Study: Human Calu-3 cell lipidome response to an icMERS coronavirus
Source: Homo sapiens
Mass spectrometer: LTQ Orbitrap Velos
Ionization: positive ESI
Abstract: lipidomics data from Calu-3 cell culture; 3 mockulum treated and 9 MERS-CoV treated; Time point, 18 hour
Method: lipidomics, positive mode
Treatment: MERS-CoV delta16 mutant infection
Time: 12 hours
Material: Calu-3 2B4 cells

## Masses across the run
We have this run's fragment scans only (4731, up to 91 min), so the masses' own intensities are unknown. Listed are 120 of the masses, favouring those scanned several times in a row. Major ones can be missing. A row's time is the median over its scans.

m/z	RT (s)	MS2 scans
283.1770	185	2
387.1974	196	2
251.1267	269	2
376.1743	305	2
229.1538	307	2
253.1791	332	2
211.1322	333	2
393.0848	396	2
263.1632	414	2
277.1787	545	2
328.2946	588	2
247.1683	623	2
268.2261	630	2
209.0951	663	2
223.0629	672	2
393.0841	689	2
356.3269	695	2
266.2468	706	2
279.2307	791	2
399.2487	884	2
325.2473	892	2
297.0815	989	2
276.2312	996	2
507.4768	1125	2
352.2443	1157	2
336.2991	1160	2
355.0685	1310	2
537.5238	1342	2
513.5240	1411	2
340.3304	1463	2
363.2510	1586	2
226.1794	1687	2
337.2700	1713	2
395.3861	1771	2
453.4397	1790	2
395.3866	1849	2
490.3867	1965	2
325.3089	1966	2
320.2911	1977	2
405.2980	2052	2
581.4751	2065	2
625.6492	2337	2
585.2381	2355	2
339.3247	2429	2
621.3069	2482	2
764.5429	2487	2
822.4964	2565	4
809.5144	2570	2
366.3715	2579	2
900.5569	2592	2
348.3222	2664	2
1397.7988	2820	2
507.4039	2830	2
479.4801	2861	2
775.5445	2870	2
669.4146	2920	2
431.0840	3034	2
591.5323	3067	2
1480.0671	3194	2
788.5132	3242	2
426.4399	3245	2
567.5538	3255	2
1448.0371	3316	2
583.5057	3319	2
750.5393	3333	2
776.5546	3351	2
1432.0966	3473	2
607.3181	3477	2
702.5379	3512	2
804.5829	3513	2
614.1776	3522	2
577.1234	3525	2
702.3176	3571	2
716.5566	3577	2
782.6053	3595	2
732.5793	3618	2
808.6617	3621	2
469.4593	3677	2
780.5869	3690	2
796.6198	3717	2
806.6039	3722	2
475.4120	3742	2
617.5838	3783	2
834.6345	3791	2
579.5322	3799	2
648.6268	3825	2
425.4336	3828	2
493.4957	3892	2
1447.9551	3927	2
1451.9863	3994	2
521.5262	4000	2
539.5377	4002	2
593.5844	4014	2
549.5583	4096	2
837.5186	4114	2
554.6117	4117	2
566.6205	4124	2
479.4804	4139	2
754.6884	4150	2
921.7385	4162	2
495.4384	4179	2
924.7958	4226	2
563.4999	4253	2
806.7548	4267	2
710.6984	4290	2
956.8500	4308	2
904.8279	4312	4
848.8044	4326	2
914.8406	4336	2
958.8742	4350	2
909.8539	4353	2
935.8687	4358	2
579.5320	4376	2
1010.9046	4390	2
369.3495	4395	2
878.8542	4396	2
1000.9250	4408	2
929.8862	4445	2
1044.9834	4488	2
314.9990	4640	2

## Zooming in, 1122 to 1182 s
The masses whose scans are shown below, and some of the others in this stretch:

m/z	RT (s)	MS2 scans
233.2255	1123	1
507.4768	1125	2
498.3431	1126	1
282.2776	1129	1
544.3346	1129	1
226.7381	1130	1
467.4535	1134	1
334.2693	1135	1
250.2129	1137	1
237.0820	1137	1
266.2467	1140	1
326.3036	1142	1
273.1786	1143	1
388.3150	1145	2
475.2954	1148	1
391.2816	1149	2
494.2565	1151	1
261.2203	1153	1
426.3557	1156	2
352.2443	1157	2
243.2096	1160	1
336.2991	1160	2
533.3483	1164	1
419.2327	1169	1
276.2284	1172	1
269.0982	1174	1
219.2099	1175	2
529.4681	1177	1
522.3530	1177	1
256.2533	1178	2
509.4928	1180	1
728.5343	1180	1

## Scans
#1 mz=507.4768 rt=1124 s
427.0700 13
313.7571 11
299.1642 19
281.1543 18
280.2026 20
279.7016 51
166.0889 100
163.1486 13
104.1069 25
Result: By mass alone: 163.1486 C12H19+, 104.1069 C5H14NO+. Often a marker: 104.1069 (choline); isomers are possible. No confident formula. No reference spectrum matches.

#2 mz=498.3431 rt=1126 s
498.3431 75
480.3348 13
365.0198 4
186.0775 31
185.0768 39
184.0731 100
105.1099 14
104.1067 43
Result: Ion formula probably C24H51NO7P+. What was isolated is the M+2 isotope of that ion. (p = 0.80)

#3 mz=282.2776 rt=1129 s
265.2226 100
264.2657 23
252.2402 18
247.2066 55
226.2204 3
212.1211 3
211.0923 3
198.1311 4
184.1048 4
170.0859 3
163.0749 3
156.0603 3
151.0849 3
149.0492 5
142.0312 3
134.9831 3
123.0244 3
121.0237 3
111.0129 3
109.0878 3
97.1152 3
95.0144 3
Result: Ion formula probably C18H36NO+. Some main peaks are unassigned, so the spectrum may be mixed.

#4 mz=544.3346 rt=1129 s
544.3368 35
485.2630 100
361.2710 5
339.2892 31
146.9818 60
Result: C26H52NNaO7P+; most likely C26H52NO7P as [M+Na]+. No structure assigned. (p = 0.99). Class: Glycerophospholipids.
Peak formulas, by exact mass: 146.9818 C2H5NaO4P+; 339.2892 C21H39O3+; 361.2710 C21H38NaO3+; 485.2630 C23H43NaO7P+ (loss of C3H9N); 544.3368 precursor

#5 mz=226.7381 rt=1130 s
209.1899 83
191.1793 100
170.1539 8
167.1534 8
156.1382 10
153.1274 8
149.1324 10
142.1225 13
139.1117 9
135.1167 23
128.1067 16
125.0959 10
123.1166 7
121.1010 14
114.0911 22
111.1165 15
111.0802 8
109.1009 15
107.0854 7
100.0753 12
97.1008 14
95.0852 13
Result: No confident formula. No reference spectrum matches.

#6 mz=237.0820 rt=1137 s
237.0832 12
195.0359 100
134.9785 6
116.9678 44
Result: Reads as inorganic or metal-containing ion. (p = 0.93)

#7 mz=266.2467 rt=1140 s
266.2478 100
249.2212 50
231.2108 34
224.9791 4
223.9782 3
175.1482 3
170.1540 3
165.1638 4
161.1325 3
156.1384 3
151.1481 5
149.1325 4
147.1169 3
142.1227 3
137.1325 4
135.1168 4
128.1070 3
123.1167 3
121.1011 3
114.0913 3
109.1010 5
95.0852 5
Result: The ion is C17H32NO+. (p = 0.96).
Peak formulas, by exact mass: 95.0852 C7H11+; 109.1010 C8H13+; 114.0913 C6H12NO+; 121.1011 C9H13+; 123.1167 C9H15+; 128.1070 C7H14NO+; 135.1168 C10H15+; 137.1325 C10H17+; 142.1227 C8H16NO+; 149.1325 C11H17+; 151.1481 C11H19+; 156.1384 C9H18NO+; 165.1638 C12H21+; 170.1540 C10H20NO+ (loss of C7H12); 231.2108 C17H27+ (loss of H2O + NH3); 249.2212 C17H29O+ (loss of NH3); 266.2478 precursor

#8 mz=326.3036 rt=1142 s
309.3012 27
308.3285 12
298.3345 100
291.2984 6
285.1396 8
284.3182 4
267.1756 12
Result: Ion formula probably C20H40NO2+. This scan alone may not settle the call. Some main peaks are unassigned, so the spectrum may be mixed.

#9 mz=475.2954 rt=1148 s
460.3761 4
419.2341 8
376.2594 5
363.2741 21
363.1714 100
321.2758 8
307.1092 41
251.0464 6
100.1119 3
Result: C28H44O4P+; most likely C28H43O4P as [M+H]+. No structure assigned. (p = 0.96). Class: Organic phosphoric acids and derivatives.
Peak formulas, by exact mass: 251.0464 C12H12O4P+; 307.1092 C16H20O4P+; 363.1714 C20H28O4P+; 419.2341 C24H36O4P+ (loss of C4H8)
Possible structures for C28H43O4P [M+H]+ (probability): bis(2,4-ditert-butylphenyl) hydrogen phosphate, CC(C)(C)c1ccc(OP(=O)(O)Oc2ccc(C(C)(C)C)cc2C(C)(C)C)c(C(C)(C)C)c1 (0.34); none of these (0.66)

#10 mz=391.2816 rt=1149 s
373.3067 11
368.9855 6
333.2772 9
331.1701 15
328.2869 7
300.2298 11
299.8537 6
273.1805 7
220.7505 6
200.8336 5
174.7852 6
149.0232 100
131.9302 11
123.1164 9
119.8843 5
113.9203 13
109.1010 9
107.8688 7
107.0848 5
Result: C24H39O4+; most likely C24H38O4 as [M+H]+. No structure assigned. (p = 0.70). Class: Benzene and substituted derivatives.
Peak formulas, by exact mass: 107.0848 C8H11+; 109.1010 C8H13+; 123.1164 C9H15+; 149.0232 C8H5O3+; 333.2772 C22H37O2+ (loss of C2H2O2)

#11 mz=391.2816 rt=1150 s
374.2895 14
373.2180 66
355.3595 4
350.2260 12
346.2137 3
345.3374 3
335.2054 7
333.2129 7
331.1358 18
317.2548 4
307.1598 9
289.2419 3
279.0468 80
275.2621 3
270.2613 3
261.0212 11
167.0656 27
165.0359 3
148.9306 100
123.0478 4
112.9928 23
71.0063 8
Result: Ion formula probably C24H39O4+. This scan alone may not settle the call. Some main peaks are unassigned, so the spectrum may be mixed.

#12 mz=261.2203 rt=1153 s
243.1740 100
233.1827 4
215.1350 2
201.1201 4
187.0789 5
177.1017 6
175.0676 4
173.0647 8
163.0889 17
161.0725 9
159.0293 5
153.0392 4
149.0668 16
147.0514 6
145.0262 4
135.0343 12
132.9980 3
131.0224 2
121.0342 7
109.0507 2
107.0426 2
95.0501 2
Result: Ion formula probably C18H29O+. This scan alone may not settle the call. Some main peaks are unassigned, so the spectrum may be mixed.

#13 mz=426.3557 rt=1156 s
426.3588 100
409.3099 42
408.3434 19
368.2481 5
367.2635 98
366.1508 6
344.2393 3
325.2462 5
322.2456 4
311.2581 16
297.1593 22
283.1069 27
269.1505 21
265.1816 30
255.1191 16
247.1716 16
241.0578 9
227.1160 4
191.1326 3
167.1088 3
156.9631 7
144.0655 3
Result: Ion formula probably C25H48NO4+. Some main peaks are unassigned, so the spectrum may be mixed.

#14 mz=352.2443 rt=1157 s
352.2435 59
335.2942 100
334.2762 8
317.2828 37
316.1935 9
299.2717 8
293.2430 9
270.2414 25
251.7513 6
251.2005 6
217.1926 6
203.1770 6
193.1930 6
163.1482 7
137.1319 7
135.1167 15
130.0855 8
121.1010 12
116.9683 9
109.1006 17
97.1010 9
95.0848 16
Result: By mass alone: 137.1319 C10H17+, 135.1167 C10H15+, 121.1010 C9H13+, 109.1006 C8H13+, 97.1010 C7H13+, 95.0848 C7H11+. No confident formula. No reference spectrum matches.

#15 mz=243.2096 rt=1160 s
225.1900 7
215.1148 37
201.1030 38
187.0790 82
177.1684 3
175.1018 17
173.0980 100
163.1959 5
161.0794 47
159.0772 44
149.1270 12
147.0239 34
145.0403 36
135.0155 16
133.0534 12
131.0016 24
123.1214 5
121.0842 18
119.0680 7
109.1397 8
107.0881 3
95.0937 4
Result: The ion is C18H27+. This scan alone may not settle the call. Some main peaks are unassigned, so the spectrum may be mixed.

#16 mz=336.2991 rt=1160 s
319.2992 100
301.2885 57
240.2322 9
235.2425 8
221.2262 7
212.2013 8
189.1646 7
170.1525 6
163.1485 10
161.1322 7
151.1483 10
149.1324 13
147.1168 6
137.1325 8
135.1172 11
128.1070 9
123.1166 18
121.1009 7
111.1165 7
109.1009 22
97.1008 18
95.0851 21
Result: C20H38N3O+; most likely C20H37N3O as [M+H]+. No structure assigned. This scan alone may not settle the call. (p = 0.74).
Peak formulas, by exact mass: 95.0851 C7H11+; 97.1008 C7H13+; 109.1009 C8H13+; 111.1165 C8H15+; 121.1009 C9H13+; 123.1166 C9H15+; 128.1070 C7H14NO+; 135.1172 C10H15+; 137.1325 C10H17+; 147.1168 C11H15+; 149.1324 C11H17+; 151.1483 C11H19+; 161.1322 C12H17+; 163.1485 C12H19+; 189.1646 C14H21+; 212.2013 C13H26NO+; 221.2262 C16H29+; 235.2425 C17H31+; 240.2322 C15H30NO+ (loss of C5H8N2); 319.2992 C20H37N3+•

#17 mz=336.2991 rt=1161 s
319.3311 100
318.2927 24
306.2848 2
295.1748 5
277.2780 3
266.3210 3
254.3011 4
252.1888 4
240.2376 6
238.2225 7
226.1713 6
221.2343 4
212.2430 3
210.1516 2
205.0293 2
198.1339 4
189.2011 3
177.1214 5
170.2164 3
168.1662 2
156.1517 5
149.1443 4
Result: Ion formula probably C20H38N3O+. This scan alone may not settle the call. Some main peaks are unassigned, so the spectrum may be mixed.

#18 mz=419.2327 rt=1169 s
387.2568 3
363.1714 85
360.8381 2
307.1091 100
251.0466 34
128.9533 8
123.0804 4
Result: Tentatively CC(C)(C)c1ccc(OP(=O)(O)Oc2ccccc2C(C)(C)C)c(C(C)(C)C)c1 or a related isomer (C24H35O4P, [M+H]+). (p = 0.50). Class: Organic phosphoric acids and derivatives.
Peak formulas, by exact mass: 251.0466 C12H12O4P+; 307.1091 C16H20O4P+; 363.1714 C20H28O4P+ (loss of C4H8)
Possible structures for C24H35O4P [M+H]+ (probability): CC(C)(C)c1ccc(OP(=O)(O)Oc2ccccc2C(C)(C)C)c(C(C)(C)C)c1 (0.13); CC(C)(C)c1ccc(OP(=O)(O)Oc2ccc(C(C)(C)C)cc2C(C)(C)C)cc1 (in silico) (0.05); none of these (0.82)

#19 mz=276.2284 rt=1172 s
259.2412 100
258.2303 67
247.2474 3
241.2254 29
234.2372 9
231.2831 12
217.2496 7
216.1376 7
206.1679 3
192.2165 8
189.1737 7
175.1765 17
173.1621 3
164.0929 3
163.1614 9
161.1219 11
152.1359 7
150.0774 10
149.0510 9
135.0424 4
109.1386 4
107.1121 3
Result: The ion is C16H31NNaO+. Another ion of the same compound would help confirm this. Some main peaks are unassigned, so the spectrum may be mixed.

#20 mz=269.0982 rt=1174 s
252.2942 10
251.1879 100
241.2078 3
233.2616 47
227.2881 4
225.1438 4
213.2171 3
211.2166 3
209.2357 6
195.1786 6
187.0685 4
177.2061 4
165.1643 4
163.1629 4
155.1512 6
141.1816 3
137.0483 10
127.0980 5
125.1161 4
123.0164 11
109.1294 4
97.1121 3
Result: Ion formula probably C17H17OS+. This scan alone may not settle the call. Some main peaks are unassigned, so the spectrum may be mixed.

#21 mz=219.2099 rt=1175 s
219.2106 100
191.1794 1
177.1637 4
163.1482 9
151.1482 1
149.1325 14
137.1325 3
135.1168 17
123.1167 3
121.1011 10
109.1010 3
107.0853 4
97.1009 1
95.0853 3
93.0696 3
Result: The ion is C16H27+. (p = 1.00).
Peak formulas, by exact mass: 93.0696 C7H9+; 95.0853 C7H11+; 97.1009 C7H13+; 107.0853 C8H11+; 109.1010 C8H13+; 121.1011 C9H13+ (loss of C7H14); 123.1167 C9H15+ (loss of C7H12); 135.1168 C10H15+ (loss of C6H12); 137.1325 C10H17+ (loss of C6H10); 149.1325 C11H17+ (loss of C5H10); 151.1482 C11H19+ (loss of C5H8); 163.1482 C12H19+ (loss of C4H8); 177.1637 C13H21+ (loss of C3H6); 191.1794 C14H23+ (loss of C2H4); 219.2106 precursor

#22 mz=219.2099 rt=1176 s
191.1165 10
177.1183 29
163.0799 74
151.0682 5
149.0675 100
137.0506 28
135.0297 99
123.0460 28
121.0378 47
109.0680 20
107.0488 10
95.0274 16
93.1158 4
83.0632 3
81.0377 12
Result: The ion is C16H27+. This scan alone may not settle the call. Some main peaks are unassigned, so the spectrum may be mixed.

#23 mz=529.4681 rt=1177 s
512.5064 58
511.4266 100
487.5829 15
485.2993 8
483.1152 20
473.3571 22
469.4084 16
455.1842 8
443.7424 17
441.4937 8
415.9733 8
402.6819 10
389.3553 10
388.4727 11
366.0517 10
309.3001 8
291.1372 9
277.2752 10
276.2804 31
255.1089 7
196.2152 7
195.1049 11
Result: Ion formula probably C32H62N2NaO2+. Another ion of the same compound would help confirm this. Some main peaks are unassigned, so the spectrum may be mixed.

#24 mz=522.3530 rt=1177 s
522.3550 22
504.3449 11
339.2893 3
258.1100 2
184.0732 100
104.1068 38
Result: Lipid: LPC 18:1 (C26H52NO7P, [M+H]+).
Peak formulas, by exact mass: 104.1068 C5H14NO+; 184.0732 C5H15NO4P+; 504.3449 C26H51NO6P+ (loss of H2O); 522.3550 precursor

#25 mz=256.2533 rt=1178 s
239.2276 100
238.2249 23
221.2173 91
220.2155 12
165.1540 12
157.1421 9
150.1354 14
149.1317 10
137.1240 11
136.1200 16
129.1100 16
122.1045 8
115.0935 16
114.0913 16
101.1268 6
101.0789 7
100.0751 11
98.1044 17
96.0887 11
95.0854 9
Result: Mass differences fit NH3 to 239.2276, H2O + NH3 to 221.2173. No confident formula. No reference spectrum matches.

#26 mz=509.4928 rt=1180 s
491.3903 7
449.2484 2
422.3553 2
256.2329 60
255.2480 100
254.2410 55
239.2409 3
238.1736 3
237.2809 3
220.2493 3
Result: Ion formula probably C32H63N2O2+. What was isolated is the M+2 isotope of that ion.

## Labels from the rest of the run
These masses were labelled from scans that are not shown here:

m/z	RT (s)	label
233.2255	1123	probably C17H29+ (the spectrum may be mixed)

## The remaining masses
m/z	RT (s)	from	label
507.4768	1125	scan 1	unknown
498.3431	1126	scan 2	perhaps an isotope peak of C24H51NO7P+
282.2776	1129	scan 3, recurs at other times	tentatively C18H36NO+ (the spectrum may be mixed) (perhaps background, or a peak's tail)
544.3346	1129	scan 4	probably C26H52NO7P [M+Na]+
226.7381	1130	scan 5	unknown
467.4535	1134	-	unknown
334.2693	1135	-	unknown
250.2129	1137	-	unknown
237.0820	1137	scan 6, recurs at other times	probably an inorganic or metal-containing ion (perhaps background, or a peak's tail)
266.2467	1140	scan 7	C17H32NO+
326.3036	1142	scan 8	tentatively C20H40NO2+ (the spectrum may be mixed)
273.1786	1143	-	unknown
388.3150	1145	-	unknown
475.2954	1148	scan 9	probably C28H43O4P [M+H]+
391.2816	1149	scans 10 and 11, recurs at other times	probably C24H38O4 [M+H]+ (perhaps background, or a peak's tail)
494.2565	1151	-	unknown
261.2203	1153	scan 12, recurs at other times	tentatively C18H29O+ (the spectrum may be mixed) (perhaps background, or a peak's tail)
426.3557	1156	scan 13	tentatively C25H48NO4+ (the spectrum may be mixed)
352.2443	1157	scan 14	unknown
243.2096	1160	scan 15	probably C18H27+ (the spectrum may be mixed)
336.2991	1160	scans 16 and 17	probably C20H37N3O [M+H]+
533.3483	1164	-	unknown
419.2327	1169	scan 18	tentatively CC(C)(C)c1ccc(OP(=O)(O)Oc2ccccc2C(C)(C)C)c(C(C)(C)C)c1 or an isomer, C24H35O4P [M+H]+, usually a lab contaminant
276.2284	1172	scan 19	probably C16H31NNaO+ (the spectrum may be mixed)
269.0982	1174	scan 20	tentatively C17H17OS+ (the spectrum may be mixed)
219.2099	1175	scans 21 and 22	C16H27+
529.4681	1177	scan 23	tentatively C32H62N2NaO2+ (the spectrum may be mixed)
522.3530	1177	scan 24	LPC 18:1, C26H52NO7P [M+H]+
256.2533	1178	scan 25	unknown
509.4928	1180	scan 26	perhaps an isotope peak of C32H63N2O2+
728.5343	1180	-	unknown